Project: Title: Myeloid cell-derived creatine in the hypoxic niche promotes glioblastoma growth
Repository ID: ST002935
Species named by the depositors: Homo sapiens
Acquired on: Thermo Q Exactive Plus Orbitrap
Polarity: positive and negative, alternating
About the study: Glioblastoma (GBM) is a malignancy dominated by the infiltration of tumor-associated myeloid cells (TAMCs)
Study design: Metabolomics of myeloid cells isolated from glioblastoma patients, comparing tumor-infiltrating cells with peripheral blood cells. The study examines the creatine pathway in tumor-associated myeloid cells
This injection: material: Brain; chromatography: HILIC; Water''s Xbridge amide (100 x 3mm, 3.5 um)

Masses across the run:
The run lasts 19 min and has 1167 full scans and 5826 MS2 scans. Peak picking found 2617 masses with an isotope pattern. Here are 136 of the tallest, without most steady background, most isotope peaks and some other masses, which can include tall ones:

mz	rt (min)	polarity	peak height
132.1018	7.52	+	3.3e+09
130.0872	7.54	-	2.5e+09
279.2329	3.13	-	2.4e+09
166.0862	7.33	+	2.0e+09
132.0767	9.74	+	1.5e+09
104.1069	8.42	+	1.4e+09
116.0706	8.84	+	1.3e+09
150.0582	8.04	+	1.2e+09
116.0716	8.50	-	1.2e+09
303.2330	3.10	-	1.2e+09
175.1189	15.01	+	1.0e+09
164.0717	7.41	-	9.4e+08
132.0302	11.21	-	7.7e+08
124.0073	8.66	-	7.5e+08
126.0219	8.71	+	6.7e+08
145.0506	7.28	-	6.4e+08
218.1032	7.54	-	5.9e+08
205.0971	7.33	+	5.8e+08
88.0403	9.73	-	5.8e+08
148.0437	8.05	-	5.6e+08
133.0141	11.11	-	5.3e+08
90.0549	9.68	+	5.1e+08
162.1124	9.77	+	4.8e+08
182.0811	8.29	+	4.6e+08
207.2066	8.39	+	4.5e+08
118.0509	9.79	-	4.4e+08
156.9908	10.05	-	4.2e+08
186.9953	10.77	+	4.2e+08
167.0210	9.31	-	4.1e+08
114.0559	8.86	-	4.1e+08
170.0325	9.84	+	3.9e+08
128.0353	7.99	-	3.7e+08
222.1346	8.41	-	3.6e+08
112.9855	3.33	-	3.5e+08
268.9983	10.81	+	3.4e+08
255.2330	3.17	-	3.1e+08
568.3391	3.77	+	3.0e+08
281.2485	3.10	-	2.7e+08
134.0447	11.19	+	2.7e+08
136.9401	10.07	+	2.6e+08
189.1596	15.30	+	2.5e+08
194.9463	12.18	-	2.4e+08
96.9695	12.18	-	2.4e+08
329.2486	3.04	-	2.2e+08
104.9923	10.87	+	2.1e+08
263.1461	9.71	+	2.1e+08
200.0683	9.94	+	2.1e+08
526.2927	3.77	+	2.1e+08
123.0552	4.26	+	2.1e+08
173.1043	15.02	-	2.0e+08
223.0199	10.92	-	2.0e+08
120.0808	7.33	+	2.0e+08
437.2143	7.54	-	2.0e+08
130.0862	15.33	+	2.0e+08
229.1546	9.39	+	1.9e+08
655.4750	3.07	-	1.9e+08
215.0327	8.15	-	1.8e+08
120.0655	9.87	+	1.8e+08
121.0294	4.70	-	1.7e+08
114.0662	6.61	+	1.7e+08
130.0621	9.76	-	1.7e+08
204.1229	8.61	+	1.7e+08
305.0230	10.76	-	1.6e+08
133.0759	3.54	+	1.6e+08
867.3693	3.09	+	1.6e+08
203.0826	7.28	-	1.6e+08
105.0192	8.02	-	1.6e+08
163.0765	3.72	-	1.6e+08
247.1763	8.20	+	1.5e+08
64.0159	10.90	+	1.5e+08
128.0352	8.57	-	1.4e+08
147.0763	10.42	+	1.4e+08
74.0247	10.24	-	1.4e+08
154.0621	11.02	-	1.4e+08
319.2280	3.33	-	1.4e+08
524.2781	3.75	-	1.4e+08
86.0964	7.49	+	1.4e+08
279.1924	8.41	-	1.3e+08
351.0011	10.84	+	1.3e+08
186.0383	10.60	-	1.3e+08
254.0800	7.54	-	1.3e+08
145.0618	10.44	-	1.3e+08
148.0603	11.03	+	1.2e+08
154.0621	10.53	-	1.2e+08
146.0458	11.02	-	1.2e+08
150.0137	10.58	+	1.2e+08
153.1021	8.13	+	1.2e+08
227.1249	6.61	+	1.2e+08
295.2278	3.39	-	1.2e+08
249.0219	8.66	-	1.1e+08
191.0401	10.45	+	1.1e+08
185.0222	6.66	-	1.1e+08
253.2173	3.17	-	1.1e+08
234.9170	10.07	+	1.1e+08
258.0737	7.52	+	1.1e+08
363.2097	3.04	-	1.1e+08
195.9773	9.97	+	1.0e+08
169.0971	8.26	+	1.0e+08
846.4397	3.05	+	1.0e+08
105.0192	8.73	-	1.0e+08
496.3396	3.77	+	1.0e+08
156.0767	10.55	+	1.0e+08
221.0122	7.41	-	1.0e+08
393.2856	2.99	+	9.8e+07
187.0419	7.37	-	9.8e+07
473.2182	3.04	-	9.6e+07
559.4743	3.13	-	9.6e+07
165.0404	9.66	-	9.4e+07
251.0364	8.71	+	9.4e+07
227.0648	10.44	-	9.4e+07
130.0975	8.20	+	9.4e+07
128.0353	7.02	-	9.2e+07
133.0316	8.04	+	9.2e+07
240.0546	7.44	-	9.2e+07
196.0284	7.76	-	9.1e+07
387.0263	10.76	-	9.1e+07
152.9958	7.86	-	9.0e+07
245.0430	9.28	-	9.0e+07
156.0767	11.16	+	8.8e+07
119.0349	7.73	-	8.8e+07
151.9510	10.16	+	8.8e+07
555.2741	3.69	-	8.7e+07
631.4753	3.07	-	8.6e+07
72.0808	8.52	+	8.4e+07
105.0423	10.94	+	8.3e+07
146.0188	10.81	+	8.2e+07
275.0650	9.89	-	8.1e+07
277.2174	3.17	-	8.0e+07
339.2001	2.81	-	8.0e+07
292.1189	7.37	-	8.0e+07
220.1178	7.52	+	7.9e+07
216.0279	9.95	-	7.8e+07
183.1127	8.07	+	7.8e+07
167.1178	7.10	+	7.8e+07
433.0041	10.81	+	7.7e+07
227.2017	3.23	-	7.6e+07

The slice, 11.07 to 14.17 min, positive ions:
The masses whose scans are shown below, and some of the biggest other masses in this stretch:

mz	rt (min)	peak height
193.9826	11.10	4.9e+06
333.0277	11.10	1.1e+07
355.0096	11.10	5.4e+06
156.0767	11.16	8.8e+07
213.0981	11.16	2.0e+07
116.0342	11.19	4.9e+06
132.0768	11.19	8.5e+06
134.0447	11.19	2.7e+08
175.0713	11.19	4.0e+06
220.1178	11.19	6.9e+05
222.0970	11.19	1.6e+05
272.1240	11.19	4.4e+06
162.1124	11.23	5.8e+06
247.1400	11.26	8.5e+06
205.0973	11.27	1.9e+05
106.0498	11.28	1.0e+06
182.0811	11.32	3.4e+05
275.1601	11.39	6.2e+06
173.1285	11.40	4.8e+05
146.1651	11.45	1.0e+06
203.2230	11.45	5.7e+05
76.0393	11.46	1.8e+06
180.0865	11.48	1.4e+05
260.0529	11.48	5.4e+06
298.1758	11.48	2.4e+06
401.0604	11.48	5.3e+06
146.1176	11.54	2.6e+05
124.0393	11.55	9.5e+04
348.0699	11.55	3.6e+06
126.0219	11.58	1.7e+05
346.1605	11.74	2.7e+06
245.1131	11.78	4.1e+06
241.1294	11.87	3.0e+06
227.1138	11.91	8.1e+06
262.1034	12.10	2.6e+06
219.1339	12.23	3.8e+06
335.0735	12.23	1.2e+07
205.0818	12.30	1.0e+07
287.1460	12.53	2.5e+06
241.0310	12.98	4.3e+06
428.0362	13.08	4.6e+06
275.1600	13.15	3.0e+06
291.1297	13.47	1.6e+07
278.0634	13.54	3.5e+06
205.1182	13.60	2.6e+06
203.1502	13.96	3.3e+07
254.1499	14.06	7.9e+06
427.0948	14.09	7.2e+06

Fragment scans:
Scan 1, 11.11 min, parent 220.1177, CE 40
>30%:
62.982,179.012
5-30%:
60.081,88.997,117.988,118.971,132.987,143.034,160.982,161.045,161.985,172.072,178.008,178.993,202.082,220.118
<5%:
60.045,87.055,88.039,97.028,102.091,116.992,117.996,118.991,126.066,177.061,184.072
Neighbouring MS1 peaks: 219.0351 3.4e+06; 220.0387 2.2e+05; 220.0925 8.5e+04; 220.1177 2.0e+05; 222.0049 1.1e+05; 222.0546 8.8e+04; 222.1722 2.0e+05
Small ions: 60.081 C3H10N+. Formula: undetermined. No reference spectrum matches. The spectrum may be mixed.

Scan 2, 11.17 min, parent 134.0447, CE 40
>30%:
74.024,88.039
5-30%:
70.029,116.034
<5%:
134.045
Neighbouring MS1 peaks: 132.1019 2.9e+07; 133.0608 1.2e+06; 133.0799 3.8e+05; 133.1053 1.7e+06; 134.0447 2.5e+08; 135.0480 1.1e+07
The ion is C4H8NO4+. Class: Carboxylic acids and derivatives.
Assigned peaks:
134.045: precursor
116.034: C4H6NO3+ (H2O lost)
88.039: C3H6NO2+ (CH2O2 lost)
74.024: C2H4NO2+ (C2H4O2 lost)
70.029: C3H4NO+ (CH2O2 + H2O lost)

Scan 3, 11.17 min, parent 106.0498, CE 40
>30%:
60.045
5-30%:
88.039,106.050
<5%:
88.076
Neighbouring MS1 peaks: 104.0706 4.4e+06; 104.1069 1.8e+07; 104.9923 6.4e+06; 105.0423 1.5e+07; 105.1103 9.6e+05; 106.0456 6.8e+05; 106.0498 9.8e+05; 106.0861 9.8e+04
Tentatively SERINE, NC(CO)C(=O)O or a related isomer (C3H7NO3, [M+H]+). Class: Carboxylic acids and derivatives.
Assigned peaks:
106.050: precursor
88.039: C3H6NO2+ (H2O lost)
60.045: C2H6NO+ (CH2O2 lost)
Candidates for C3H7NO3 [M+H]+, with the chance of each:
SERINE, NC(CO)C(=O)O: 42%
none of these: 58%

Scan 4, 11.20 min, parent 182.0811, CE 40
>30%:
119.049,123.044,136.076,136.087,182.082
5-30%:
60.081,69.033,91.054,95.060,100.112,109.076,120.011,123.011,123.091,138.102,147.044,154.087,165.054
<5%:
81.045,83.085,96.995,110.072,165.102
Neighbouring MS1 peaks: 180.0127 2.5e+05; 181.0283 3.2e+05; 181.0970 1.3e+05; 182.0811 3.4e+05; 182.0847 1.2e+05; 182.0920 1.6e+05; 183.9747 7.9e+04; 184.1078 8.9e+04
[M+H]+ of C9H11NO3; best candidate, uncertain: Tyrosine, NC(Cc1ccc(O)cc1)C(=O)O. This spectrum alone may not be enough to confirm it.
Assigned peaks:
182.082: precursor
165.054: C9H9O3+ (NH3 lost)
154.087: C8H12NO2+ (CO lost)
147.044: C9H7O2+ (H2O + NH3 lost)
136.076: C8H10NO+ (CH2O2 lost)
123.044: C7H7O2+ (C2H5NO lost)
119.049: C8H7O+ (CH5NO2 lost)
91.054: C7H7+ (C2H5NO3 lost)
83.085: C6H11+ (C3HNO3 lost)
69.033: C4H5O+
Candidates for C9H11NO3 [M+H]+, with the chance of each:
Tyrosine, NC(Cc1ccc(O)cc1)C(=O)O: 65%
none of these: 35%

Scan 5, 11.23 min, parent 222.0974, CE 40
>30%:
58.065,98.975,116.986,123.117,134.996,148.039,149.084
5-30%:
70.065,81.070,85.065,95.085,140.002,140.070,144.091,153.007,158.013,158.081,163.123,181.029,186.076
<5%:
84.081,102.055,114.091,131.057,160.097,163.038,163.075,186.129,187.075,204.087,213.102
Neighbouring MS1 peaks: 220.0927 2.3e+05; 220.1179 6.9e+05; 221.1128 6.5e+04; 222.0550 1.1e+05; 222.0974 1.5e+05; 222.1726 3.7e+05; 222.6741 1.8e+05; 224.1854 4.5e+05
Small ions: 158.081 C7H12NO3+, 85.065 C5H9O+, 70.065 C4H8N+, 58.065 C3H8N+. Formula: undetermined. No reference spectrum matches. The spectrum may be mixed.

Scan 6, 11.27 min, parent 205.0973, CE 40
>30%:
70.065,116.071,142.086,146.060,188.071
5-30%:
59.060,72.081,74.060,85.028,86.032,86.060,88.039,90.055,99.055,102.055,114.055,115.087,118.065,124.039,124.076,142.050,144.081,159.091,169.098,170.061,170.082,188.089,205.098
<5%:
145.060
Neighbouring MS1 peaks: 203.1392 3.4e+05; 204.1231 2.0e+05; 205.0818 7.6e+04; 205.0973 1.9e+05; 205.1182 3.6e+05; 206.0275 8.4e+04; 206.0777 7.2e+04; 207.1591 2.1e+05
[M+H]+ of C11H12N2O2, probably Tryptophan, NC(Cc1c[nH]c2ccccc12)C(=O)O. The spectrum may be mixed.
Assigned peaks:
205.098: precursor
188.071: C11H10NO2+ (NH3 lost)
159.091: C10H11N2+ tryptophan immonium
146.060: C9H8NO+ (C2H5NO lost)
144.081: C10H10N+ (CH3NO2 lost)
124.076: C7H10NO+ (C4H3NO lost)
124.039: C6H6NO2+ (C5H7N lost)
118.065: C8H8N+ (piece *c1c[nH]c2ccccc12)
116.071: C5H10NO2+ (C6H3N lost)
114.055: C5H8NO2+ (C6H5N lost)
102.055: C4H8NO2+
99.055: C4H7N2O+
90.055: C3H8NO2+
88.039: C3H6NO2+
86.060: C4H8NO+
85.028: C4H5O2+
74.060: C3H8NO+
70.065: C4H8N+
59.060: C2H7N2+
Candidates for C11H12N2O2 [M+H]+, with the chance of each:
Tryptophan, NC(Cc1c[nH]c2ccccc12)C(=O)O: 78%
none of these: 22%

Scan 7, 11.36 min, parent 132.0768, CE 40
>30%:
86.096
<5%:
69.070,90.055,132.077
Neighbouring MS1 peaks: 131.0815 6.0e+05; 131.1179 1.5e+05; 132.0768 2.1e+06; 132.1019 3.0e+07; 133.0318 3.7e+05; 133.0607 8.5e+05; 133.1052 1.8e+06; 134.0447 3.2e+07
The ion is C4H10N3O2+. Some main peaks are unassigned, so the spectrum may be mixed. The spectrum may be mixed.

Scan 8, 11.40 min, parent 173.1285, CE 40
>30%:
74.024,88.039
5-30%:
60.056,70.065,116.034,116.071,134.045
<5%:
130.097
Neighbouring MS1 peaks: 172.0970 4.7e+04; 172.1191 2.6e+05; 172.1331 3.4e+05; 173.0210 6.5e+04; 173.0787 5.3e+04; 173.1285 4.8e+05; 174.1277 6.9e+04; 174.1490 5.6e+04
Best ion formula, uncertain: C8H17N2O2+. Class: Carboxylic acids and derivatives.
Assigned peaks:
116.071: C5H10NO2+ (C3H7N lost)
88.039: C3H6NO2+ (C5H11N lost)
74.024: C2H4NO2+ (C6H13N lost)
70.065: C4H8N+

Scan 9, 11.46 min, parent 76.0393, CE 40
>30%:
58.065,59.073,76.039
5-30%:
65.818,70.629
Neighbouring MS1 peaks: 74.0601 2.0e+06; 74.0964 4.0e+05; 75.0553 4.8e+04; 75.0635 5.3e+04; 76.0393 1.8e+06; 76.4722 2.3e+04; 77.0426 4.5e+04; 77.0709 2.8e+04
The ion is C2H6NO2+. Some main peaks are unassigned, so the spectrum may be mixed.

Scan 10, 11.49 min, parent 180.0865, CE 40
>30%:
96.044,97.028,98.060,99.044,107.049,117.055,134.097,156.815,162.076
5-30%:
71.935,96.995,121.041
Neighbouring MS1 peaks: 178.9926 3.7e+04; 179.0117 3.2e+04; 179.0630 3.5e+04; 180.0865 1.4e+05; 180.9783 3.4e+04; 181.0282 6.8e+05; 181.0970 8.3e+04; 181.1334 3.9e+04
Best ion formula, uncertain: C6H14NO5+.
Assigned peaks:
162.076: C6H12NO4+ (H2O lost)
117.055: C5H9O3+ (CH5NO2 lost)
99.044: C5H7O2+
98.060: C5H8NO+
97.028: C5H5O2+
96.044: C5H6NO+
Candidates for C6H13NO5 [M+H]+, with the chance of each:
Glucosamine, NC1C(O)OC(CO)C(O)C1O: 19%
2-amino-3,4,5,6-tetrahydroxyhexanal, NC(C=O)C(O)C(O)C(O)CO: 8%
Scyllo-inosamine, NC1C(O)C(O)C(O)C(O)C1O: 4%
none of these: 69%

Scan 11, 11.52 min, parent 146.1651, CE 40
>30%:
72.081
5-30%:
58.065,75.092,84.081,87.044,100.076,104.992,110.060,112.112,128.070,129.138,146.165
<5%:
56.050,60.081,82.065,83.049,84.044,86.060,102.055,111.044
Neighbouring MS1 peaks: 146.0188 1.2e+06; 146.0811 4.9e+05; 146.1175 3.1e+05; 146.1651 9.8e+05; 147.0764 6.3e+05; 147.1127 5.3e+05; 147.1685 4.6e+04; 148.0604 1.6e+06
[M+H]+ of C7H19N3; probably spermidine, NCCCCNCCCN or a near isomer. Class: Organonitrogen compounds. The spectrum may be mixed.
Assigned peaks:
146.165: precursor
129.138: C7H17N2+ (NH3 lost)
75.092: C3H11N2+ (C4H9N lost)
72.081: C4H10N+ (C3H10N2 lost)
58.065: C3H8N+ (C4H12N2 lost)
56.050: C3H6N+
Candidates for C7H19N3 [M+H]+, with the chance of each:
spermidine, NCCCCNCCCN: 45%
none of these: 55%

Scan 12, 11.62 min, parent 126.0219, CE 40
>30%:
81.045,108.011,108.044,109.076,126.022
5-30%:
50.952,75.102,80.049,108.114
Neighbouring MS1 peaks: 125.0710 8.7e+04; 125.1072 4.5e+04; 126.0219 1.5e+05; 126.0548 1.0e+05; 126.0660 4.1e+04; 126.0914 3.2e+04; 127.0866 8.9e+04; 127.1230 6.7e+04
Best ion formula, uncertain: C2H8NO3S+. This spectrum alone may not be enough to confirm it. The spectrum may be mixed.

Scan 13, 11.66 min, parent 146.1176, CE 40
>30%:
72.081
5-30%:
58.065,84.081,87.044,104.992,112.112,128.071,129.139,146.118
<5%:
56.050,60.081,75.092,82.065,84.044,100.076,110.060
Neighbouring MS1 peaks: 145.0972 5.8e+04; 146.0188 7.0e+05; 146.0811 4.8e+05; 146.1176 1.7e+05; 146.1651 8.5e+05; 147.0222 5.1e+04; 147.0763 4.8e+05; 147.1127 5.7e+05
The ion is C7H16NO2+. Class: Carboxylic acids and derivatives.
Assigned peaks:
146.118: precursor
100.076: C5H10NO+ (C2H6O lost)
87.044: C4H7O2+ (C3H9N lost)
84.081: C5H10N+ (C2H6O2 lost)
72.081: C4H10N+ (C3H6O2 lost)
60.081: C3H10N+ (C4H6O2 lost)
58.065: C3H8N+ (C4H8O2 lost)

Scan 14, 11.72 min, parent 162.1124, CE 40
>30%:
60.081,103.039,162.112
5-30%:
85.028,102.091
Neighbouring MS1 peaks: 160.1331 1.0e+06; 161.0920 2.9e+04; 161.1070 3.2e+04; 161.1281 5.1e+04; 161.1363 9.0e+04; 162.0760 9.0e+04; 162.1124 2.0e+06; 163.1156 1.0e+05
The ion is C7H16NO3+.
Assigned peaks:
162.112: precursor
103.039: C4H7O3+ (C3H9N lost)
102.091: C5H12NO+ (C2H4O2 lost)
85.028: C4H5O2+
60.081: C3H10N+

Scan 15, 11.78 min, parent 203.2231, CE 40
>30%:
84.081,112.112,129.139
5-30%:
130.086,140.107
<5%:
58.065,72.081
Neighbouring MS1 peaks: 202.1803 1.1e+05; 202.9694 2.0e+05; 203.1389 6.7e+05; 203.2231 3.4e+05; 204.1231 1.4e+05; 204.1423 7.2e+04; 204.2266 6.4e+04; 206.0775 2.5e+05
Level 2: Spermine | C10H26N4 | [M+H]+ | C(CCCNCCCN)NCCCN. Belongs to Organonitrogen compounds.
Assigned peaks:
129.139: C7H17N2+ (piece *CCCCNCCCN)
84.081: C5H10N+
72.081: C4H10N+
58.065: C3H8N+

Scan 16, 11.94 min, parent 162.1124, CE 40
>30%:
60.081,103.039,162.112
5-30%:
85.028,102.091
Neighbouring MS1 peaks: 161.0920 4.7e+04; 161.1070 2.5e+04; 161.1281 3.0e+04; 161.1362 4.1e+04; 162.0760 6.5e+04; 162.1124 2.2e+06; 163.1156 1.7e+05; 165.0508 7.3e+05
The ion is C7H16NO3+.
Assigned peaks:
162.112: precursor
103.039: C4H7O3+ (C3H9N lost)
102.091: C5H12NO+ (C2H4O2 lost)
85.028: C4H5O2+
60.081: C3H10N+

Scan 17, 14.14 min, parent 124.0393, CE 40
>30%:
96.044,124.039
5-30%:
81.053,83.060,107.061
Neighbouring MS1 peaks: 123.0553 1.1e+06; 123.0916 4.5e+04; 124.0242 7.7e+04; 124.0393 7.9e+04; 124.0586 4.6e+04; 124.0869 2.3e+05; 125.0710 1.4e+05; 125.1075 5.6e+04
Likely formula C6H5NO2 ([M+H]+, ion C6H6NO2+). The spectrum may be mixed.
Assigned peaks:
124.039: precursor
96.044: C5H6NO+ (CO lost)
Candidates for C6H5NO2 [M+H]+, with the chance of each:
Isonicotinic acid, O=C(O)c1ccncc1: 36%
Picolinic acid, O=C(O)c1ccccn1: 5%
none of these: 59%

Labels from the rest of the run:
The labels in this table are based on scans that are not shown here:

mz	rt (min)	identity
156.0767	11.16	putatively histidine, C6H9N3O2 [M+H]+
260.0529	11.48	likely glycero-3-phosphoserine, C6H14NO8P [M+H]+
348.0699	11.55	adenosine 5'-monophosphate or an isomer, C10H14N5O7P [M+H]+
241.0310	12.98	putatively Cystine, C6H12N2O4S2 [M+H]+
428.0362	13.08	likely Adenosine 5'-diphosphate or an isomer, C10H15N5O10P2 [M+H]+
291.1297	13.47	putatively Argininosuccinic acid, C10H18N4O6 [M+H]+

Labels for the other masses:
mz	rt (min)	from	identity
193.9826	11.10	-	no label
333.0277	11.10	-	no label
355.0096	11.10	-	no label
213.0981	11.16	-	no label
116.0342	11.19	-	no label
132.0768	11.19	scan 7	probably C4H10N3O2+ (the spectrum may be mixed)
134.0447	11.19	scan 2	C4H8NO4+
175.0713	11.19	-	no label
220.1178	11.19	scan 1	no label
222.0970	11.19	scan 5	no label
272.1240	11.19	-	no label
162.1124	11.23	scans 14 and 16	C7H16NO3+
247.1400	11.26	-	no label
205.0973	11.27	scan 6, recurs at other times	likely Tryptophan, C11H12N2O2 [M+H]+ (the spectrum may be mixed) (perhaps background, or a peak's tail)
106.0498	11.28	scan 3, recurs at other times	tentatively SERINE or an isomer, C3H7NO3 [M+H]+ (perhaps background, or a peak's tail)
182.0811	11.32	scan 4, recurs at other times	tentatively Tyrosine, C9H11NO3 [M+H]+ (perhaps background, or a peak's tail)
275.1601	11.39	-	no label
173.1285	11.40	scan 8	tentatively C8H17N2O2+
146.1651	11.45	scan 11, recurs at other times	likely spermidine or an isomer, C7H19N3 [M+H]+ (the spectrum may be mixed) (perhaps background, or a peak's tail)
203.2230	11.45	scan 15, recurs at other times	putatively Spermine, C10H26N4 [M+H]+ (perhaps background, or a peak's tail)
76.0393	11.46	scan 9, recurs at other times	probably C2H6NO2+ (the spectrum may be mixed) (perhaps background, or a peak's tail)
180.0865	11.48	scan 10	tentatively C6H14NO5+
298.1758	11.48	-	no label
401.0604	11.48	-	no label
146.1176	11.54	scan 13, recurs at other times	C7H16NO2+ (perhaps background, or a peak's tail)
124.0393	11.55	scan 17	probably C6H5NO2 [M+H]+ (the spectrum may be mixed)
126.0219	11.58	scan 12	tentatively C2H8NO3S+ (the spectrum may be mixed)
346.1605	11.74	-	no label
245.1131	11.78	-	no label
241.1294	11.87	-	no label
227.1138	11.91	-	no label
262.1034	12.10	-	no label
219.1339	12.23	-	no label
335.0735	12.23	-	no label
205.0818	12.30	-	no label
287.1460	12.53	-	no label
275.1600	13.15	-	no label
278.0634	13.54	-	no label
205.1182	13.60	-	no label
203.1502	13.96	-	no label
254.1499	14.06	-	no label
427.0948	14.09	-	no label